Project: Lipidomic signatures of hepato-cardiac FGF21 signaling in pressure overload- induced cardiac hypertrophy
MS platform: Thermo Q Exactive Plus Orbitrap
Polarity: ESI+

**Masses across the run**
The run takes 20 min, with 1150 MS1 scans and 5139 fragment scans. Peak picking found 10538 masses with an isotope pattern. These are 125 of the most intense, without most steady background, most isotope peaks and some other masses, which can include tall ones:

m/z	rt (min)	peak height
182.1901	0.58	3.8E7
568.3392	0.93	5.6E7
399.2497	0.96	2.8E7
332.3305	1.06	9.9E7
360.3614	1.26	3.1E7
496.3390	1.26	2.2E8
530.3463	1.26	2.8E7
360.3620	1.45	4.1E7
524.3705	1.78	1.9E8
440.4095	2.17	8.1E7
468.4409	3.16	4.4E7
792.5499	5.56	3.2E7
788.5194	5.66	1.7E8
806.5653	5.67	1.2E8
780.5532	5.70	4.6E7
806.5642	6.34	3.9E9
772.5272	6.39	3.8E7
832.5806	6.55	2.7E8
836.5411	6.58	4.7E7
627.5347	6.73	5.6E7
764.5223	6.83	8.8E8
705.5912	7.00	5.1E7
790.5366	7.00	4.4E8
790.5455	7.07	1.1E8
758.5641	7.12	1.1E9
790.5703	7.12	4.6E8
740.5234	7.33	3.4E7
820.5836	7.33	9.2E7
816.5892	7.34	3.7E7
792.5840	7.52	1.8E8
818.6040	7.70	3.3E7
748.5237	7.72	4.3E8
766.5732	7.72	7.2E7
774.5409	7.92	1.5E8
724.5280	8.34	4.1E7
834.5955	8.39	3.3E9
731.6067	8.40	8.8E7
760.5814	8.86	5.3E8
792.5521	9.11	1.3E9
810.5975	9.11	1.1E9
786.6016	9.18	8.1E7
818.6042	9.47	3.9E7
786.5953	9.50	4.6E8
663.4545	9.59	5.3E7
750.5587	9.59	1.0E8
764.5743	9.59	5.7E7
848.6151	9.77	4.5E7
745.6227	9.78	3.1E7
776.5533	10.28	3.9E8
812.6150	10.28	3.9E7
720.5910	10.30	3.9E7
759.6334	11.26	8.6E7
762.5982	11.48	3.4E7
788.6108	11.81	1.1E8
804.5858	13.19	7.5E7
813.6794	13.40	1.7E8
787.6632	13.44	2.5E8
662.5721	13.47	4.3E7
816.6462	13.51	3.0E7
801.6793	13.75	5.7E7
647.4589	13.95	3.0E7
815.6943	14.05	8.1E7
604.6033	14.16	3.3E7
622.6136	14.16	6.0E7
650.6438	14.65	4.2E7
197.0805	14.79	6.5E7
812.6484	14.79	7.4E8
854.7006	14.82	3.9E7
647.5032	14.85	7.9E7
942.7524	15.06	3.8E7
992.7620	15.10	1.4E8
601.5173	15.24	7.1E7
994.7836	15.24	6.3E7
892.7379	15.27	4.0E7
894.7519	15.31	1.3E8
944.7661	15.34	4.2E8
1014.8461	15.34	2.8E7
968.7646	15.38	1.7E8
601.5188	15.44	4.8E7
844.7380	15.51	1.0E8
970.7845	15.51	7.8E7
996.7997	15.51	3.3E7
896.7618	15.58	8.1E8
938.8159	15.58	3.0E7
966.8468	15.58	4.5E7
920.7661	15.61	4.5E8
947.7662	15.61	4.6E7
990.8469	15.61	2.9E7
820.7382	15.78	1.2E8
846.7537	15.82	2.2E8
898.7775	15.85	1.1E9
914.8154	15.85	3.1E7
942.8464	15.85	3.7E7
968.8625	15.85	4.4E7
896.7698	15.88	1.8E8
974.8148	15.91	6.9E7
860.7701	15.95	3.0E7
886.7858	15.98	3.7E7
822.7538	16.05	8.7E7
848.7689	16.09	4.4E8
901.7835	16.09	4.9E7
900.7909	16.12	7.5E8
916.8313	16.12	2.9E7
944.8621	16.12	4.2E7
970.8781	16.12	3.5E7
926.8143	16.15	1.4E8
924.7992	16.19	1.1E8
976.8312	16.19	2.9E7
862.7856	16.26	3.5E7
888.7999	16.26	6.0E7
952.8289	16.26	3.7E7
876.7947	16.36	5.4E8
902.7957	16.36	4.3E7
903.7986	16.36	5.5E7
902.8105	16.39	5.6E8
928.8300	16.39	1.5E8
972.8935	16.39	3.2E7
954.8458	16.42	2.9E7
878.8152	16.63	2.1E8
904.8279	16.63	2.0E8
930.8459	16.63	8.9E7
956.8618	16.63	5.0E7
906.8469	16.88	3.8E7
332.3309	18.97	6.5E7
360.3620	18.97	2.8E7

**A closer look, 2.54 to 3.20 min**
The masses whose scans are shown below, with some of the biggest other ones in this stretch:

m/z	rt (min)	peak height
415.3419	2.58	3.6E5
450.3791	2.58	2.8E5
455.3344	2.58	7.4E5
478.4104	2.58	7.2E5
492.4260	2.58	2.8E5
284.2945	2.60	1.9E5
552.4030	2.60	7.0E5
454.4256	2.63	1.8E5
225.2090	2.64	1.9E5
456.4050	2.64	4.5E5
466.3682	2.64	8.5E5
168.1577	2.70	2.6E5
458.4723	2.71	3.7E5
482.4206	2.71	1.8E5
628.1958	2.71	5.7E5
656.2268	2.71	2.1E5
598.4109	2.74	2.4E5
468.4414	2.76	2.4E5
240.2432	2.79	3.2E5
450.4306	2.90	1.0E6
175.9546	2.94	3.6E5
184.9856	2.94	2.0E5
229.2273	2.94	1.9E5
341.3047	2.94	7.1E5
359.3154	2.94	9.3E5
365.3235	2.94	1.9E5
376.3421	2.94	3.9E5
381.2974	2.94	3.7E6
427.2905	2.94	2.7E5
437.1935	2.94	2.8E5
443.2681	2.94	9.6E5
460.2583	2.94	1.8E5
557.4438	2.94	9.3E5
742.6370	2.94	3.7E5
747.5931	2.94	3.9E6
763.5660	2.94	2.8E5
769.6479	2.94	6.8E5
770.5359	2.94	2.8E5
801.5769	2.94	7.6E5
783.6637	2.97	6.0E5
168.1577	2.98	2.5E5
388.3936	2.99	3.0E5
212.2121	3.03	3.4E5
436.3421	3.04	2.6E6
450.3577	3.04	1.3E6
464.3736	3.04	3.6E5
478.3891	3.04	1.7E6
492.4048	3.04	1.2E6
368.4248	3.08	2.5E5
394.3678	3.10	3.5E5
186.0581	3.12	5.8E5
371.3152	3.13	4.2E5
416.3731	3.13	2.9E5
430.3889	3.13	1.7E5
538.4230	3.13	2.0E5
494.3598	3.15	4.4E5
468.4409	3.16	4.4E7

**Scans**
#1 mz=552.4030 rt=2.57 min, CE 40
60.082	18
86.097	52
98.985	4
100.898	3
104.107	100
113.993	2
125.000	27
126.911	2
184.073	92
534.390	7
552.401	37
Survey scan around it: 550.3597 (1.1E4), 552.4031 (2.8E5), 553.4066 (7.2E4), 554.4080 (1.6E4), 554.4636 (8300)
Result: Level 3: LPC 20:0 | C28H58NO7P | [M+H]+.

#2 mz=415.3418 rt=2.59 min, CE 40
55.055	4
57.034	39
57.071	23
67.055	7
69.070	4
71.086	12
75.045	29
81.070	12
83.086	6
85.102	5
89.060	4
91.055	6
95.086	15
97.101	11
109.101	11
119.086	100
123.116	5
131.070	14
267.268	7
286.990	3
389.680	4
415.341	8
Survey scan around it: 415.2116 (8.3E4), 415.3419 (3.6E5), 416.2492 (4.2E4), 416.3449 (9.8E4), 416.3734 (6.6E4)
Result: Composition C24H47O5+; not identified further. Confidence 0.99.

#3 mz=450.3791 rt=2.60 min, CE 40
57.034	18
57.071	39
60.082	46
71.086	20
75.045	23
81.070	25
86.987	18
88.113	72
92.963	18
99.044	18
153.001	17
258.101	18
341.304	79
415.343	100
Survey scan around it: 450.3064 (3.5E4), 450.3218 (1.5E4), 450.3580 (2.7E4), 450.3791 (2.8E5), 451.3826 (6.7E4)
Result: Neutral losses: H2O + NH3 to 415.343. Tentative composition C24H52NO6+. Confidence 0.71.

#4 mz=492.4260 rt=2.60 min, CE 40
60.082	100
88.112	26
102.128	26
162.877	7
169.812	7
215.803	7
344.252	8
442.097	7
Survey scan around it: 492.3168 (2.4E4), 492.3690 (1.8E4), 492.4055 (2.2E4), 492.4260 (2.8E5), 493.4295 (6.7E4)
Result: Fragments with one fitting formula: 102.128 C6H16N+, 88.112 C5H14N+, 60.082 C3H10N+. Tentative formulas, best first: C27H58NO6+, score 0.47.

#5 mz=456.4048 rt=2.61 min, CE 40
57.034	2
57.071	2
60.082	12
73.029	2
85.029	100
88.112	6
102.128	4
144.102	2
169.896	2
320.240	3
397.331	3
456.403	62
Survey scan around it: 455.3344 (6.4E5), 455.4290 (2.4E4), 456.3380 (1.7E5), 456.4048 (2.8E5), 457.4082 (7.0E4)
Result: acylcarnitine; CAR 20:0; C27H53NO4; [M+H]+. Branching and the place of the chain on the backbone are not determined.

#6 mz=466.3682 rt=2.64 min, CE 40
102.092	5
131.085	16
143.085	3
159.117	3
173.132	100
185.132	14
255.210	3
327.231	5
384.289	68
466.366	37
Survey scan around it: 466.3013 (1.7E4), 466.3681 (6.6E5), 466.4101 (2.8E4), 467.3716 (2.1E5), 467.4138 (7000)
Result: Formula only (level 4): ion C31H48NO2+; adduct uncertain.

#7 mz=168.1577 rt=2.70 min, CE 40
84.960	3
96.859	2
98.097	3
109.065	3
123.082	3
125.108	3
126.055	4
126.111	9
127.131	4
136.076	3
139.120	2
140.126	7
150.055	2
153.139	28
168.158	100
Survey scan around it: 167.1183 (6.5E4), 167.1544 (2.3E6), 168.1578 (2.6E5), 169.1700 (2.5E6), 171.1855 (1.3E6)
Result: Neutral losses: C2H4 to 140.126, C3H6 to 126.111. Composition C10H19N2+; not identified further. What was isolated is the M+1 isotope of that ion. Confidence 0.96.

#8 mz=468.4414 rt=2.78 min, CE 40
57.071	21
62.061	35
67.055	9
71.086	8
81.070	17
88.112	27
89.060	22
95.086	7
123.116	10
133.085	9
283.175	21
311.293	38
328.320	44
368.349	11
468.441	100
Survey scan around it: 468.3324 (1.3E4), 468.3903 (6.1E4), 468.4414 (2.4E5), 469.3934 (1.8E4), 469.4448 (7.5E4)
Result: Tentative composition C29H58NO3+. The call may need more than this one scan. Confidence 0.52.
Chance of each structure for C29H57NO3 [M+H]+: CCCCCCCCCCCCCCCCCC(=O)OCCN1C(C)(C)CC(O)CC1(C)C: 0.13; not listed: 0.87

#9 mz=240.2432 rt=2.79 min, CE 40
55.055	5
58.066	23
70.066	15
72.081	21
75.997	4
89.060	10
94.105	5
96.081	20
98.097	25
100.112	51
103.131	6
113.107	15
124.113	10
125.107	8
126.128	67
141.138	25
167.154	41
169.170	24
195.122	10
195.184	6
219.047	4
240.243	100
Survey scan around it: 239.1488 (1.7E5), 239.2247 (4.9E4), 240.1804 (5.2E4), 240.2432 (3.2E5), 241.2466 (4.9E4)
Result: Composition C14H30N3+; not identified further. Confidence 0.93.

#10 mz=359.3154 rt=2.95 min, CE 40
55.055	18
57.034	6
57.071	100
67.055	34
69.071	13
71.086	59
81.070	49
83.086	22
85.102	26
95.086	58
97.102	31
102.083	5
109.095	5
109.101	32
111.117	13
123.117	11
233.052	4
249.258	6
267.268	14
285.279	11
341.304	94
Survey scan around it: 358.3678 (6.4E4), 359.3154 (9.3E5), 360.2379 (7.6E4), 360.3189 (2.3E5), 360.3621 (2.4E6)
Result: MG 18:0, C21H42O4, [M+H]+ (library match). The spectrum gives chain length, not branching or attachment site.

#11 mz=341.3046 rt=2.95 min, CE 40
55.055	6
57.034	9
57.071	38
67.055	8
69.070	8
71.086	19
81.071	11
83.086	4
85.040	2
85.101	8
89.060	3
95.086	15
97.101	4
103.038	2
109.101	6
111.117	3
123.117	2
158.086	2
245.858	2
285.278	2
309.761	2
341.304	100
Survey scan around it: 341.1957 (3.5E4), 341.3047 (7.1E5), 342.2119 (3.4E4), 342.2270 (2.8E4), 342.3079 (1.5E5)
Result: Elutes with scan 10, and together they fit one molecule, C21H42O4, as [M+H]+ there and [M+H-H2O]+ here. That would make the ion C21H41O3+.

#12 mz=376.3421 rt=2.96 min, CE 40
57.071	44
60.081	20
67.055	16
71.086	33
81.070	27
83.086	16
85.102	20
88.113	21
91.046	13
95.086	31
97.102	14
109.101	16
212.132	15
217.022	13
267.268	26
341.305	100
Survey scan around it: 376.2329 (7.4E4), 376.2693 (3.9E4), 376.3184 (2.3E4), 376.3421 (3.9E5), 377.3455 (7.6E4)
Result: Comes out with scan 10, and the two masses fit one molecule, C21H42O4, as [M+H]+ there and [M+NH4]+ here. So this ion is probably C21H46NO4+.

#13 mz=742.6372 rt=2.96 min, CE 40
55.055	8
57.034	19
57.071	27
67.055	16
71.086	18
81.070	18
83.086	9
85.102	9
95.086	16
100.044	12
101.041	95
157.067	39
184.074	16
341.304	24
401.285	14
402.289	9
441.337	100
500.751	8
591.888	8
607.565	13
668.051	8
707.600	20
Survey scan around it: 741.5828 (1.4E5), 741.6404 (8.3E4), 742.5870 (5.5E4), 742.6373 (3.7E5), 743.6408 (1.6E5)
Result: diacylglycerol; DG 18:0_26:6; C47H80O5; [M+NH4]+. Chain lengths come from the fragments; sn-positions and double-bond positions are open.

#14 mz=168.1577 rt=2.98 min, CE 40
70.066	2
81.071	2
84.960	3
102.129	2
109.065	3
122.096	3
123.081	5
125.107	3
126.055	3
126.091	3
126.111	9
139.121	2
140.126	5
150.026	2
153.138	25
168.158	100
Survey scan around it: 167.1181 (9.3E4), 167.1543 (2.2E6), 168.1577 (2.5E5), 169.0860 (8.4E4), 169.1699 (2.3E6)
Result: Neutral losses: C2H4 to 140.126, C3H6 to 126.111. Composition C10H19N2+; not identified further. What was isolated is the M+1 isotope of that ion.

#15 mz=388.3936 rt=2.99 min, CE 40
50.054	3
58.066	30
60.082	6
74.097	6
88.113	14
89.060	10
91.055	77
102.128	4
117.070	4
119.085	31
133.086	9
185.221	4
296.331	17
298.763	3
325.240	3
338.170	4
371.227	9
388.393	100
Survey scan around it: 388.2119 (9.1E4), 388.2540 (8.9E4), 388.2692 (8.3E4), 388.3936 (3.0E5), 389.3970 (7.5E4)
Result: Likely N-Benzyldimethylstearyl ammonium, CCCCCCCCCCCCCCCCCC[N+](C)(C)Cc1ccccc1 or a close isomer (C27H50N, [M]+). Confidence 0.80. The spectrum may be mixed.

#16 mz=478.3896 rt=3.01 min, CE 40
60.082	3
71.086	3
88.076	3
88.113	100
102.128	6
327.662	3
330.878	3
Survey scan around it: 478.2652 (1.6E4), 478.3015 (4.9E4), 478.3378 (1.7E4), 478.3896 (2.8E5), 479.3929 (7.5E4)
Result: Tentative composition C29H52NO4+. Confidence 0.84.

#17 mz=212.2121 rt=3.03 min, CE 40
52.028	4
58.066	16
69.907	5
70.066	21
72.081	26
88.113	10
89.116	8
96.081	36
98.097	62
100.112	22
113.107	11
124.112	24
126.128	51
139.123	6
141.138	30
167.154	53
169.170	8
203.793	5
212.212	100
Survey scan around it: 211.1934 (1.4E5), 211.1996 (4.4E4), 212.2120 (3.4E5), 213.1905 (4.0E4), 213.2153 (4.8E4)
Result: Composition C12H26N3+; not identified further. This ion alone may not settle the call. Confidence 0.98.

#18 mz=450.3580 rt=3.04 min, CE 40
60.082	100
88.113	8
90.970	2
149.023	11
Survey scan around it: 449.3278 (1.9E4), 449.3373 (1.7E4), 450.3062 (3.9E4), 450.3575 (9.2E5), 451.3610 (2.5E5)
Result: Tentative composition C27H48NO4+. Confidence 0.56.

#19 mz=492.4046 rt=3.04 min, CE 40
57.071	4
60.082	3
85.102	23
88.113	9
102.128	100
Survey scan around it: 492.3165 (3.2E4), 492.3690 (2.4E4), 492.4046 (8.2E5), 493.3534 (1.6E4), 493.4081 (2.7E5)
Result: Tentative composition C30H54NO4+. Confidence 0.81.

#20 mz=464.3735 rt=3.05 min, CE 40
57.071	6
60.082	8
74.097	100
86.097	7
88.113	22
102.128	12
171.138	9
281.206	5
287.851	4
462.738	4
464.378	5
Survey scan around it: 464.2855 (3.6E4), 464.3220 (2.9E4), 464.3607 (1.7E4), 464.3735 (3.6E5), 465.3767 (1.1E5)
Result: Tentative composition C28H50NO4+. Confidence 0.78.

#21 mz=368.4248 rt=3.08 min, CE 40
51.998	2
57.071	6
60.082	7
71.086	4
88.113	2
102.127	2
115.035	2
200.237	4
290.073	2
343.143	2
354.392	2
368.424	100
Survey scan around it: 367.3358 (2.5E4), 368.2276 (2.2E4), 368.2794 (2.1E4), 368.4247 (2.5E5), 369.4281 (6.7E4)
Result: Composition C25H54N+; not identified further. Confidence 0.96. Likely class: Organonitrogen compounds.

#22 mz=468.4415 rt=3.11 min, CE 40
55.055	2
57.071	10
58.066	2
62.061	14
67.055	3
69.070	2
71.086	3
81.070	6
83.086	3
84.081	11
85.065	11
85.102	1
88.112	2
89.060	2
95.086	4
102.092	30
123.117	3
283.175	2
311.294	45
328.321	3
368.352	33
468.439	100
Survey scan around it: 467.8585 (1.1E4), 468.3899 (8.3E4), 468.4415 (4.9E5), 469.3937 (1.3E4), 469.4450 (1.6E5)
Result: Likely formula C29H57NO3 ([M+H]+, ion C29H58NO3+). Confidence 0.94.
Chance of each structure for C29H57NO3 [M+H]+: CCCCCCCCCCCCCCCCCC(=O)OCCN1C(C)(C)CC(O)CC1(C)C: 0.49; not listed: 0.51

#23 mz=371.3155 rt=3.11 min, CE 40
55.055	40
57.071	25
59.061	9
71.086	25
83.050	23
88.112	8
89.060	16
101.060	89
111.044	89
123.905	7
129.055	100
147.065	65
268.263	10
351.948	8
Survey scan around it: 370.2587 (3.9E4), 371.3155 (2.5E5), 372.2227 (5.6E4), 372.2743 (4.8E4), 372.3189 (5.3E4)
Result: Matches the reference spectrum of Di(2-ethylhexyl) adipate. Formula C22H42O4, ion [M+H]+, structure CCCCC(CC)COC(=O)CCCCC(=O)OCC(CC)CCCC. Stereochemistry is not determined.

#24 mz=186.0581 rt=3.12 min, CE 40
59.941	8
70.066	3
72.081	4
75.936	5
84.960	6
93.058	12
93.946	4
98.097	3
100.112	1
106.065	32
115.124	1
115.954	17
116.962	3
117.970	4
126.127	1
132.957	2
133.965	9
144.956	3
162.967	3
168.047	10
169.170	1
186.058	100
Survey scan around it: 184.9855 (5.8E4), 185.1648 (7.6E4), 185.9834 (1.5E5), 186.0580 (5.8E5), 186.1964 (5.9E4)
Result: Tentative composition C8H12NO2S+. The call may need more than this one scan.

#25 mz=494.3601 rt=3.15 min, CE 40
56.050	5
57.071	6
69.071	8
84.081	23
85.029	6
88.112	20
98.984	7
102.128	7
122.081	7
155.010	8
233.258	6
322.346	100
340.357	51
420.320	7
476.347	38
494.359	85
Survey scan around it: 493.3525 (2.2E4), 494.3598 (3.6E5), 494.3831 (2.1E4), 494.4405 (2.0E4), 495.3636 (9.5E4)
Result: Lipid LPE O-20:1 (C25H52NO6P, [M+H]+); chains and positions are not fixed. Confidence 0.91.

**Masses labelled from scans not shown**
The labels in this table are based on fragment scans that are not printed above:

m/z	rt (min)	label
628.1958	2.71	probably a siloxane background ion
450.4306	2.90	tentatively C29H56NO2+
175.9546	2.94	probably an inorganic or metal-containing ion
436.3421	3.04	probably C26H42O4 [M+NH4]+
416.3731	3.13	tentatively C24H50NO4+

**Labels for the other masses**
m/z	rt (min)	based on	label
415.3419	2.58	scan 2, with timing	probably [M+H-H2O]+ of the molecule that gives 450.3791 (tentatively C24H48O6)
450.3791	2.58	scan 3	tentatively C24H52NO6+, which with 455.3344 and 415.3419 fits [M+NH4]+ of C24H48O6
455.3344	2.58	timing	probably [M+Na]+ of the molecule that gives 450.3791 (tentatively C24H48O6)
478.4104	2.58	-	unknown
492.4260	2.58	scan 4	unknown
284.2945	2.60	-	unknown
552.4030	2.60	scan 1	LPC 20:0, C28H58NO7P [M+H]+
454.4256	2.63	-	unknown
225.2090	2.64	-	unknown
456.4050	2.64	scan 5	CAR 20:0, C27H53NO4 [M+H]+
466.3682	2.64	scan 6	C31H48NO2+
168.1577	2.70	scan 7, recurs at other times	perhaps an isotope peak of C10H19N2+ (perhaps background, or a peak's tail)
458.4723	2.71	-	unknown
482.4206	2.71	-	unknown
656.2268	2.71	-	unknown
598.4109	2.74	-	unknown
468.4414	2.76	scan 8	tentatively C29H58NO3+
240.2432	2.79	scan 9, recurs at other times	C14H30N3+ (perhaps background, or a peak's tail)
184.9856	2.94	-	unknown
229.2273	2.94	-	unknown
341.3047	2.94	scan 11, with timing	probably [M+H-H2O]+ of the molecule that gives 359.3154 (putatively MG 18:0)
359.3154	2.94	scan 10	putatively MG 18:0, C21H42O4 [M+H]+
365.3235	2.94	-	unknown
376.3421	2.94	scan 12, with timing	probably [M+NH4]+ of the molecule that gives 359.3154 (putatively MG 18:0)
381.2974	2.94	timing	probably [M+Na]+ of the molecule that gives 359.3154 (putatively MG 18:0)
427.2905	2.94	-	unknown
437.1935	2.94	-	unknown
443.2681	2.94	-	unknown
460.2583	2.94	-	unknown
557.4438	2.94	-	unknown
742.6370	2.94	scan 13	DG 18:0_26:6, C47H80O5 [M+NH4]+
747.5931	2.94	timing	probably [M+Na]+ of the molecule that gives 742.6370 (DG 18:0_26:6)
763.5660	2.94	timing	probably [M+K]+ of the molecule that gives 742.6370 (DG 18:0_26:6)
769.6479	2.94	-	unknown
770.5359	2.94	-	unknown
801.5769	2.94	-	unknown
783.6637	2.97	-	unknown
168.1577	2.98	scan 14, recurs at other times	perhaps an isotope peak of C10H19N2+ (perhaps background, or a peak's tail)
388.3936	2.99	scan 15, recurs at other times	likely N-Benzyldimethylstearyl ammonium or an isomer, C27H50N [M]+ (the spectrum may be mixed), usually a lab contaminant (perhaps background, or a peak's tail)
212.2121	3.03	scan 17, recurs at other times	probably C12H26N3+ (perhaps background, or a peak's tail)
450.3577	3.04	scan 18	tentatively C27H48NO4+
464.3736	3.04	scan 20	tentatively C28H50NO4+
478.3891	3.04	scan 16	tentatively C29H52NO4+
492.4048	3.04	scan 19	tentatively C30H54NO4+
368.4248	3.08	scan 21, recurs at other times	C25H54N+ (perhaps background, or a peak's tail)
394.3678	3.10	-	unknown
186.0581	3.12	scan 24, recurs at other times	tentatively C8H12NO2S+ (perhaps background, or a peak's tail)
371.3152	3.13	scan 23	putatively Di(2-ethylhexyl) adipate, C22H42O4 [M+H]+, usually a lab contaminant
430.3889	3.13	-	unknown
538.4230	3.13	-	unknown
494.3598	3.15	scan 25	LPE O-20:1, C25H52NO6P [M+H]+
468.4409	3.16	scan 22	probably C29H57NO3 [M+H]+

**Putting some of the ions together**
- At 2.58 min, 3 masses probably come from one molecule, C24H48O6: 450.3791 [M+NH4]+, 455.3344 [M+Na]+ and 415.3419 [M+H-H2O]+.
- At 2.94 min, 4 masses probably come from one molecule, putatively MG 18:0 (C21H42O4): 359.3154 [M+H]+, 381.2974 [M+Na]+, 376.3421 [M+NH4]+ and 341.3047 [M+H-H2O]+.
- At 2.94 min, 3 masses probably come from one molecule, DG 18:0_26:6 (C47H80O5): 742.6370 [M+NH4]+, 747.5931 [M+Na]+ and 763.5660 [M+K]+.